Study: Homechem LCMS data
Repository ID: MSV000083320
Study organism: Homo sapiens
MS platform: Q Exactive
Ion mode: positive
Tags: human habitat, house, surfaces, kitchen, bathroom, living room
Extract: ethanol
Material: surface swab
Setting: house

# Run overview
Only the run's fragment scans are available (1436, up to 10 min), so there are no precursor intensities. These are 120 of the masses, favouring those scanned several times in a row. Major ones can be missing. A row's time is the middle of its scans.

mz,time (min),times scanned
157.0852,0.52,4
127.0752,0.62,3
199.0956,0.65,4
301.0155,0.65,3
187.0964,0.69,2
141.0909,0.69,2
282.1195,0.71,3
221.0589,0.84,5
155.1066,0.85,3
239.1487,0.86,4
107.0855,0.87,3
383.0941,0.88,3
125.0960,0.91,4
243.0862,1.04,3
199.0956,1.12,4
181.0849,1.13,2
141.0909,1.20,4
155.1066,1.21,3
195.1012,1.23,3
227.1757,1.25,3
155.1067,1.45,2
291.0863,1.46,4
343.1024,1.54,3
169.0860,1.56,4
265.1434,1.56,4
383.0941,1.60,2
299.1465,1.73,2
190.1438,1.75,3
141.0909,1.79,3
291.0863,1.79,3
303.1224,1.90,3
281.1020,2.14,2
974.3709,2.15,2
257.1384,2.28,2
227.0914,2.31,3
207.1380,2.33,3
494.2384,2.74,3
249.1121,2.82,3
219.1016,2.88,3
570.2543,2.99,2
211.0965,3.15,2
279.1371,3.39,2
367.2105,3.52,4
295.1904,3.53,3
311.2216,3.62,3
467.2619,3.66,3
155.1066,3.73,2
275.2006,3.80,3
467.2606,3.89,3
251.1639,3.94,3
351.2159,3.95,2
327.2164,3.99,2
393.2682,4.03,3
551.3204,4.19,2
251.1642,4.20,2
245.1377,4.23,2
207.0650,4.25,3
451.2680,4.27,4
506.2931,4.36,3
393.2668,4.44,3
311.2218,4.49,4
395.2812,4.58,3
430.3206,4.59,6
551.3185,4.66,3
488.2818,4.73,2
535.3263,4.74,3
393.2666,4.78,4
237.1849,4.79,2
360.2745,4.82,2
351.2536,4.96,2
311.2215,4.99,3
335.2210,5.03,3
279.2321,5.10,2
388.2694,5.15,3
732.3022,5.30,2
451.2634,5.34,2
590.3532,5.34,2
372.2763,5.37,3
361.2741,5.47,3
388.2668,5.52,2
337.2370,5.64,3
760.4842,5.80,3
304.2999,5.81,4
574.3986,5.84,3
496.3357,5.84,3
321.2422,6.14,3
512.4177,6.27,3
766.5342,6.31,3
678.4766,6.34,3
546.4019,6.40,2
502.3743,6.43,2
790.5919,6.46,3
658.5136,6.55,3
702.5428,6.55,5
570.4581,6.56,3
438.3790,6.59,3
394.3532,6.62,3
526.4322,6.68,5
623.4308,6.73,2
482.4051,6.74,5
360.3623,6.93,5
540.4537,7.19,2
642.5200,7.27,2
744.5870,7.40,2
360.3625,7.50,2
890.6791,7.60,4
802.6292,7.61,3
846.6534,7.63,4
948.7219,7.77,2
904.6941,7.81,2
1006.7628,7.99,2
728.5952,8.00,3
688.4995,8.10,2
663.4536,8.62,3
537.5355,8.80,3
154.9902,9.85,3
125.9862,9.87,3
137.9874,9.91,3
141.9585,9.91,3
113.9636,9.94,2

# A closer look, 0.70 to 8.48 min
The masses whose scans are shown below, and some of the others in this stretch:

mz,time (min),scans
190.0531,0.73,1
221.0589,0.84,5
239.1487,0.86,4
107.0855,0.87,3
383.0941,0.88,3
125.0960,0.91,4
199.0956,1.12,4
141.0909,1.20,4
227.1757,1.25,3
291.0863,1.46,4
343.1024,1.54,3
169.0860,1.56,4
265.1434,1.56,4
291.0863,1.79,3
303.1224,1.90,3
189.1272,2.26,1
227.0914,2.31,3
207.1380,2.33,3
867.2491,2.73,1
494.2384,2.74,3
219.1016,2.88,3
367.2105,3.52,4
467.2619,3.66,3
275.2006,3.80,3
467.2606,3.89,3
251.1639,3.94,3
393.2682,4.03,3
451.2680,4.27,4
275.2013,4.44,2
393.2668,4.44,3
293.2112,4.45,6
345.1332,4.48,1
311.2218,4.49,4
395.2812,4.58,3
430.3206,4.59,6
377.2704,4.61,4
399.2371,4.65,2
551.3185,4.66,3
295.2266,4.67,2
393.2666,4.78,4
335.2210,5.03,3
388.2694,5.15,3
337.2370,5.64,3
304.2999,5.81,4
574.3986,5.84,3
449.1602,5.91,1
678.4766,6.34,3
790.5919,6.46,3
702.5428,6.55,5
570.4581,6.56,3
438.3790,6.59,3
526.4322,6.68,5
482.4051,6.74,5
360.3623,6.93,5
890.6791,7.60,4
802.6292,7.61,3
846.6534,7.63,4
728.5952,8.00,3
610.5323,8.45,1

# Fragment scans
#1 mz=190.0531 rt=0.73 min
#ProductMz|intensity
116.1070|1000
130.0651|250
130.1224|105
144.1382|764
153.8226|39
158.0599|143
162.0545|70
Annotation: Unassigned.

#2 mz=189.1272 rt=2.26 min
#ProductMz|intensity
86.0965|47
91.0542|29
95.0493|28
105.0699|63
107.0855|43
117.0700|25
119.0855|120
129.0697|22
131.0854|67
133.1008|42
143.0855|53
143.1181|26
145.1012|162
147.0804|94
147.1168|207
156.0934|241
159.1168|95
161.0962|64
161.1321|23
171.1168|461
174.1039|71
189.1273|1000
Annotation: Mass differences fit H2O to 171.1168, CH2O to 159.1168, C2H2O to 147.1168, C3H6 to 147.0804. Low-mass fragments fit 171.1168 C13H15+, 159.1168 C12H15+, 147.1168 C11H15+, 145.1012 C11H13+, 119.0855 C9H11+.

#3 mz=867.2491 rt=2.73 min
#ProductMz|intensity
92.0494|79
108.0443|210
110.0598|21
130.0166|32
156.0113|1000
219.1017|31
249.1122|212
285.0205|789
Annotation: Low-mass fragments fit 108.0443 C6H6NO+, 92.0494 C6H6N+.

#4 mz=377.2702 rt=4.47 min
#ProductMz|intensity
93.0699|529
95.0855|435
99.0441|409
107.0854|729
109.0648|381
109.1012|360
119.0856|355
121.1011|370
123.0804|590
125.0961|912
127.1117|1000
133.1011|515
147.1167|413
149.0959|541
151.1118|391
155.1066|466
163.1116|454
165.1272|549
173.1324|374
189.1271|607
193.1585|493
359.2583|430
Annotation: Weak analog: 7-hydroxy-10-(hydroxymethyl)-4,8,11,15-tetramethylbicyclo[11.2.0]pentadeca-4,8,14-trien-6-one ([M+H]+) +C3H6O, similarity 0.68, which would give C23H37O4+. Low-mass fragments fit 165.1272 C11H17O+, 149.0959 C10H13O+, 127.1117 C8H15O+, 123.0804 C8H11O+, 107.0854 C8H11+.

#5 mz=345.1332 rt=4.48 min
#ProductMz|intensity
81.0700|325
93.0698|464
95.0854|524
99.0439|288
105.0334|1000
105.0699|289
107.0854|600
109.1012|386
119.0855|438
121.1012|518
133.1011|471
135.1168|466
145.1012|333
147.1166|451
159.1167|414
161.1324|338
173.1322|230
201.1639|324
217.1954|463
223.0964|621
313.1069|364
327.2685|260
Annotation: Fragments: 223.0964 C12H15O4+, 107.0854 C8H11+, 105.0334 C7H5O+. Likely formula C19H20O6 ([M+H]+, ion C19H21O6+). Confidence 0.77.

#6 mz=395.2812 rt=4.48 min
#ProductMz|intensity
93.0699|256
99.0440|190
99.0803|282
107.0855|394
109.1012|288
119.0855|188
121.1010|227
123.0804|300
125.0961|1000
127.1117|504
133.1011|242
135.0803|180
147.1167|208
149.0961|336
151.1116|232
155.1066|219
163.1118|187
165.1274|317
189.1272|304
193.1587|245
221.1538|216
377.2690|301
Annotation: Low-mass fragments fit 165.1274 C11H17O+, 149.0961 C10H13O+, 127.1117 C8H15O+, 123.0804 C8H11O+, 107.0855 C8H11+.

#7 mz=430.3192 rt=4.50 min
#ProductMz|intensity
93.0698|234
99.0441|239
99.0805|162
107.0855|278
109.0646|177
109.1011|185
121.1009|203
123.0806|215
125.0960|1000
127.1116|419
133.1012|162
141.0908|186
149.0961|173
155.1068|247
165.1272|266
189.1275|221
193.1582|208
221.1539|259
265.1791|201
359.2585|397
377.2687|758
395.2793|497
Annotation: Low-mass fragments fit 165.1272 C11H17O+, 155.1068 C9H15O2+, 127.1116 C8H15O+, 107.0855 C8H11+, 99.0441 C5H7O2+.

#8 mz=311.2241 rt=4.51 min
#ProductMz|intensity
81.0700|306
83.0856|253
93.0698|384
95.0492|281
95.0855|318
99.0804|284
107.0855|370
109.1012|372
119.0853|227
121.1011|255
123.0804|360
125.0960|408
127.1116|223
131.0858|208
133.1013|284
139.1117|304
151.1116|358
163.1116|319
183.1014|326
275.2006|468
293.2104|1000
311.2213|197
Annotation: Assigned ions: 293.2104 C18H29O3+, 275.2006 C18H27O2+, 93.0698 C7H9+. Best ion formula, uncertain: C18H31O4+. Confidence 0.80.

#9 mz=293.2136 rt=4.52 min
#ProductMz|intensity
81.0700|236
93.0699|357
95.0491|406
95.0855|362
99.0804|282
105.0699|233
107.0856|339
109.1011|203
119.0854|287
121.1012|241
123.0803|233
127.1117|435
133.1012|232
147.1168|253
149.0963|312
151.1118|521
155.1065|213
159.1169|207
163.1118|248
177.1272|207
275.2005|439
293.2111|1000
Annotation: Assigned ions: 275.2005 C18H27O2+, 151.1118 C10H15O+. Best ion formula, uncertain: C18H29O3+. Confidence 0.80.

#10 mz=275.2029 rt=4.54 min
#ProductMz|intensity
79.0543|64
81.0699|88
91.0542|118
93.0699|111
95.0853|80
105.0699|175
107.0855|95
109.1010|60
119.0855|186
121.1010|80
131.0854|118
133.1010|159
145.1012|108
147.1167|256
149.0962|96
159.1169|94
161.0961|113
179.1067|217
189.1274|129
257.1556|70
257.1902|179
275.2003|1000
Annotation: No confident match or formula.

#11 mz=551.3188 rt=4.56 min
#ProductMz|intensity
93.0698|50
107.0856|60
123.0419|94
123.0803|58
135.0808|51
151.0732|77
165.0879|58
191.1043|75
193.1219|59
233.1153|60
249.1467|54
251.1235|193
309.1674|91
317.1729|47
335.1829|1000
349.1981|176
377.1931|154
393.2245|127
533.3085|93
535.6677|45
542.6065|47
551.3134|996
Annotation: Tentative formulas, best first: C28H48NaO9+ 0.48. Low-mass fragments fit 123.0803 C8H11O+, 107.0856 C8H11+.

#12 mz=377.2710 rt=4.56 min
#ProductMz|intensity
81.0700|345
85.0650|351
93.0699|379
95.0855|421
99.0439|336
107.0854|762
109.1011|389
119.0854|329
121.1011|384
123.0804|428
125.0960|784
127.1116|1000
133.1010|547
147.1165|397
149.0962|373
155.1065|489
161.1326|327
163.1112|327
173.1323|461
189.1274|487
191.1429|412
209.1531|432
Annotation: Tentative formulas, best first: C20H41O4S+ 0.83. Top candidate: [M+H]+ of C20H40O4S. Assuming C20H41O4S+: peaks explained: 189.1274 C13H17O+, 173.1323 C13H17+, 155.1065 C9H15O2+, 133.1010 C10H13+, 127.1116 C8H15O+, 107.0854 C8H11+.

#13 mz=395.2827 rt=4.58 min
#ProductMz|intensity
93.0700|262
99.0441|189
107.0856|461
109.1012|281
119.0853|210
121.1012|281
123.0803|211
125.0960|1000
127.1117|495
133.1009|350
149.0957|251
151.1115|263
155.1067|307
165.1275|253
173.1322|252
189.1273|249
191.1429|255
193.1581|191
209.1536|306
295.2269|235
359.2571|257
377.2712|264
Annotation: Tentative formulas, best first: C20H43O5S+ 0.23. Mass differences fit H2O to 377.2712. Low-mass fragments fit 155.1067 C9H15O2+, 133.1009 C10H13+, 127.1117 C8H15O+, 109.1012 C8H13+, 107.0856 C8H11+.

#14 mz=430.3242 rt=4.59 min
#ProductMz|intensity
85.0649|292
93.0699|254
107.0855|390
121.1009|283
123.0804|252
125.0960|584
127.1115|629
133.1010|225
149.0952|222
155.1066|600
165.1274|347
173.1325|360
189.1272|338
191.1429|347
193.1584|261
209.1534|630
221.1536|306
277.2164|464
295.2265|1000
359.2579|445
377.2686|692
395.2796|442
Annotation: Low-mass fragments fit 173.1325 C13H17+, 165.1274 C11H17O+, 155.1066 C9H15O2+, 127.1115 C8H15O+, 107.0855 C8H11+.

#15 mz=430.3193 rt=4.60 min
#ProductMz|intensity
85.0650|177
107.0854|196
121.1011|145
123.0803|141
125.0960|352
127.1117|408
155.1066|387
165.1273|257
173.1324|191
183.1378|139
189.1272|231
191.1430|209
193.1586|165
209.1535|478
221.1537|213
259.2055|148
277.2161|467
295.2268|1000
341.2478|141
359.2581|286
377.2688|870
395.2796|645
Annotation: Low-mass fragments fit 173.1324 C13H17+, 165.1273 C11H17O+, 155.1066 C9H15O2+, 127.1117 C8H15O+, 107.0854 C8H11+.

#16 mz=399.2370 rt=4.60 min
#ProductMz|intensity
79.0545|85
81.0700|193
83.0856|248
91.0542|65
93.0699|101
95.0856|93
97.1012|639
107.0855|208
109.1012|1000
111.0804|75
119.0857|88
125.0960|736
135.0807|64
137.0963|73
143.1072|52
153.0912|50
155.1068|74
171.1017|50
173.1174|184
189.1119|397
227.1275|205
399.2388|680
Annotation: Assigned product ions: 227.1275 C12H19O4+, 189.1119 C9H17O4+, 109.1012 C8H13+, 107.0855 C8H11+, 97.1012 C7H13+, 83.0856 C6H11+. Likely formula C21H34O7 ([M+H]+, ion C21H35O7+). Confidence 0.74.

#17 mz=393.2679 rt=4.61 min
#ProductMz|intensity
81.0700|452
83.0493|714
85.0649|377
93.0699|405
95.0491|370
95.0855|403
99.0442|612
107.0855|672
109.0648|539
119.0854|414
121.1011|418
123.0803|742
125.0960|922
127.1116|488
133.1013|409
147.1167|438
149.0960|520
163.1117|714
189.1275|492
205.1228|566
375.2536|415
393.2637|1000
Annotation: Tentative formulas, best first: C20H41O5S+ 0.59; C21H37N4OS+ 0.15. Top candidate: [M+H]+ of C20H40O5S. Assuming C20H41O5S+: assigned product ions: 163.1117 C11H15O+, 123.0803 C8H11O+, 83.0493 C5H7O+.

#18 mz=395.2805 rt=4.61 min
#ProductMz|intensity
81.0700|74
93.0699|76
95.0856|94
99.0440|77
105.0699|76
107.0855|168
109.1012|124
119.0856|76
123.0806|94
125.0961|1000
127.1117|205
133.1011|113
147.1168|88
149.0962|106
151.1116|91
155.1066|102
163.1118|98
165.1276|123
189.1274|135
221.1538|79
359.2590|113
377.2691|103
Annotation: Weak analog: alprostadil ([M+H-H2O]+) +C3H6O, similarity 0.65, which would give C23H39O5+. Tentative formulas, best first: C24H35N4O+ 0.49. Mass differences fit H2O to 377.2691, 2 H2O to 359.2590. Low-mass fragments fit 165.1276 C11H17O+, 133.1011 C10H13+, 127.1117 C8H15O+, 109.1012 C8H13+, 107.0855 C8H11+.

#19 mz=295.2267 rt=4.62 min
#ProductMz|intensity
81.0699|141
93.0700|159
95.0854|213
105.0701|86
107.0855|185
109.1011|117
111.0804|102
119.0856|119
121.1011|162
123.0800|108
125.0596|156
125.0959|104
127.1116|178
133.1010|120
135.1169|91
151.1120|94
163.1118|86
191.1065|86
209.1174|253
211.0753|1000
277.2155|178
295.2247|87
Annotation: Fragment formulas: 277.2155 C18H29O2+, 209.1174 C12H17O3+, 127.1116 C8H15O+, 107.0855 C8H11+, 95.0854 C7H11+, 93.0700 C7H9+. Likely formula C18H30O3 ([M+H]+, ion C18H31O3+). Confidence 0.95.

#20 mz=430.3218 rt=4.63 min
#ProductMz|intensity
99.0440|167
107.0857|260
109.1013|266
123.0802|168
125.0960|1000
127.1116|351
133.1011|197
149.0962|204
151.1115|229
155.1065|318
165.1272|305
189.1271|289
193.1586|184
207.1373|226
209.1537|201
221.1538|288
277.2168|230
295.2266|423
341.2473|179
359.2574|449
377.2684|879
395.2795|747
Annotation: Low-mass fragments fit 165.1272 C11H17O+, 155.1065 C9H15O2+, 127.1116 C8H15O+, 109.1013 C8H13+, 107.0857 C8H11+.

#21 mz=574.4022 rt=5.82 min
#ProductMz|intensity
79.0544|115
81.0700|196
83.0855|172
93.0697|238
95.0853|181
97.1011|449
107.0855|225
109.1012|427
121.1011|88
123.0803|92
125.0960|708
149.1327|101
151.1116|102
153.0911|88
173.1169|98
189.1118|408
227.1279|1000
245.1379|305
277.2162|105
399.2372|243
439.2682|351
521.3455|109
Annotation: Low-mass fragments fit 109.1012 C8H13+, 107.0855 C8H11+, 97.1011 C7H13+, 93.0697 C7H9+, 81.0700 C6H9+.

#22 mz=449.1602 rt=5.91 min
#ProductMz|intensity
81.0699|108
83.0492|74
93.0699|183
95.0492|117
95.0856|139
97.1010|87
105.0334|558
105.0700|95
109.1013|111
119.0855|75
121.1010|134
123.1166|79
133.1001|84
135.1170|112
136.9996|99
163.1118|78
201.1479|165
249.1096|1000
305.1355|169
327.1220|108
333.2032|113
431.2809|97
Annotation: Tentative formulas, best first: C21H30NaO7S+ 0.23. Low-mass fragments fit 135.1170 C10H15+, 109.1013 C8H13+, 95.0856 C7H11+, 95.0492 C6H7O+, 93.0699 C7H9+.

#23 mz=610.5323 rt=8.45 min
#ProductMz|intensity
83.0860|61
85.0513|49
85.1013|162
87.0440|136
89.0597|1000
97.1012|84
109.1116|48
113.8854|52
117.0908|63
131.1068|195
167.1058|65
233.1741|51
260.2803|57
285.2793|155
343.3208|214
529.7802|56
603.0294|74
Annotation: Tentative formulas, best first: C37H73NO3P+ 0.23. Low-mass fragments fit 131.1068 C7H15O2+, 97.1012 C7H13+, 89.0597 C4H9O2+, 87.0440 C4H7O2+, 85.1013 C6H13+.

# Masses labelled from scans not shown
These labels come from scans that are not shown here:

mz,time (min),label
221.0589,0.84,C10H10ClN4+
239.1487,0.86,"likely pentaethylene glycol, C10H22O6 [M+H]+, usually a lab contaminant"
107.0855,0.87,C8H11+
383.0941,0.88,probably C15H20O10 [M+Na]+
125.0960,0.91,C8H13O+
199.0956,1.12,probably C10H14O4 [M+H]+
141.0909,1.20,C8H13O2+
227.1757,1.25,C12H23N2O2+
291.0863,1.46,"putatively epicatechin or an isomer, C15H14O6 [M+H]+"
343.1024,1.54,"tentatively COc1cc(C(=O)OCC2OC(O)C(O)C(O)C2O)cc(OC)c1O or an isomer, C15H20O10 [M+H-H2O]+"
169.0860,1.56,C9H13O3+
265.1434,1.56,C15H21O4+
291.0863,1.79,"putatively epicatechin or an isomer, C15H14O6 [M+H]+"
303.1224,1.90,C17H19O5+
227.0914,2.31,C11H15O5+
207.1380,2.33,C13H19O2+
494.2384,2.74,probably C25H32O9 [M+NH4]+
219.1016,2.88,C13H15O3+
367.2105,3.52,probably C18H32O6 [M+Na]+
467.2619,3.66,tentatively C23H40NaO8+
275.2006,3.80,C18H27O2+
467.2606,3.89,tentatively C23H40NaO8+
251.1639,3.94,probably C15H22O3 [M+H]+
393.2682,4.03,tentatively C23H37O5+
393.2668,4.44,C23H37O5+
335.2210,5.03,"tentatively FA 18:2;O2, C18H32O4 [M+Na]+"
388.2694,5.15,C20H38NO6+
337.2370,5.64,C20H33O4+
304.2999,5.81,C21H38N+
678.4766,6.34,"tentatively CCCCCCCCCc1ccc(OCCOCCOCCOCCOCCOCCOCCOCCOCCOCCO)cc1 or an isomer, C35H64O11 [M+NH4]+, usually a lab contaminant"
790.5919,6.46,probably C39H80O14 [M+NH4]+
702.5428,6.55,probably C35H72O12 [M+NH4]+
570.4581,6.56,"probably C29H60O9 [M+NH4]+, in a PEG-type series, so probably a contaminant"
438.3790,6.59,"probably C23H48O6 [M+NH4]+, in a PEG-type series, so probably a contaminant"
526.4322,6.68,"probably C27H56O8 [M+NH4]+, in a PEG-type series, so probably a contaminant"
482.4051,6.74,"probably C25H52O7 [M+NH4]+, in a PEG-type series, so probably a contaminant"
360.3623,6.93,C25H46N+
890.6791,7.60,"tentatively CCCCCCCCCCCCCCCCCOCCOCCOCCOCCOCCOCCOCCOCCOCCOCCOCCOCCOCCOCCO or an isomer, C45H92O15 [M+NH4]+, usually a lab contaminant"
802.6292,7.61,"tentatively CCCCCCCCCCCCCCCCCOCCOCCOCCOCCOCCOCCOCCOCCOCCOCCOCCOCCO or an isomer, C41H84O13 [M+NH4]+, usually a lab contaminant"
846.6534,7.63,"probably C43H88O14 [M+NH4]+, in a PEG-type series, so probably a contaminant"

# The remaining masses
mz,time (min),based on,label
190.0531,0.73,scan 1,unlabelled
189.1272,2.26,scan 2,unlabelled
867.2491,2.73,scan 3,unlabelled
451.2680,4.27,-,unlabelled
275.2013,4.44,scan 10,unlabelled
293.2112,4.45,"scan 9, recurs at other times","tentatively C18H29O3+ (perhaps background, or a peak's tail)"
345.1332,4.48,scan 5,probably C19H20O6 [M+H]+
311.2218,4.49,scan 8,tentatively C18H31O4+
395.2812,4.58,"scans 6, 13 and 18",unlabelled
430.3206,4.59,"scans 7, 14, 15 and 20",unlabelled
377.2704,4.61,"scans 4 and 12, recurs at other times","unlabelled (perhaps background, or a peak's tail)"
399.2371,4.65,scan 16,probably C21H34O7 [M+H]+
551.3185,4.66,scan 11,unlabelled
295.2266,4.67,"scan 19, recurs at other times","probably C18H30O3 [M+H]+ (perhaps background, or a peak's tail)"
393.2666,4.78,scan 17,unlabelled
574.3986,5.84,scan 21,unlabelled
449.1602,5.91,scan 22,unlabelled
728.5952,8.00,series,"likely a PEG-type polymer or detergent, in a series 44.026 Da apart in neutral mass"
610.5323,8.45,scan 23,unlabelled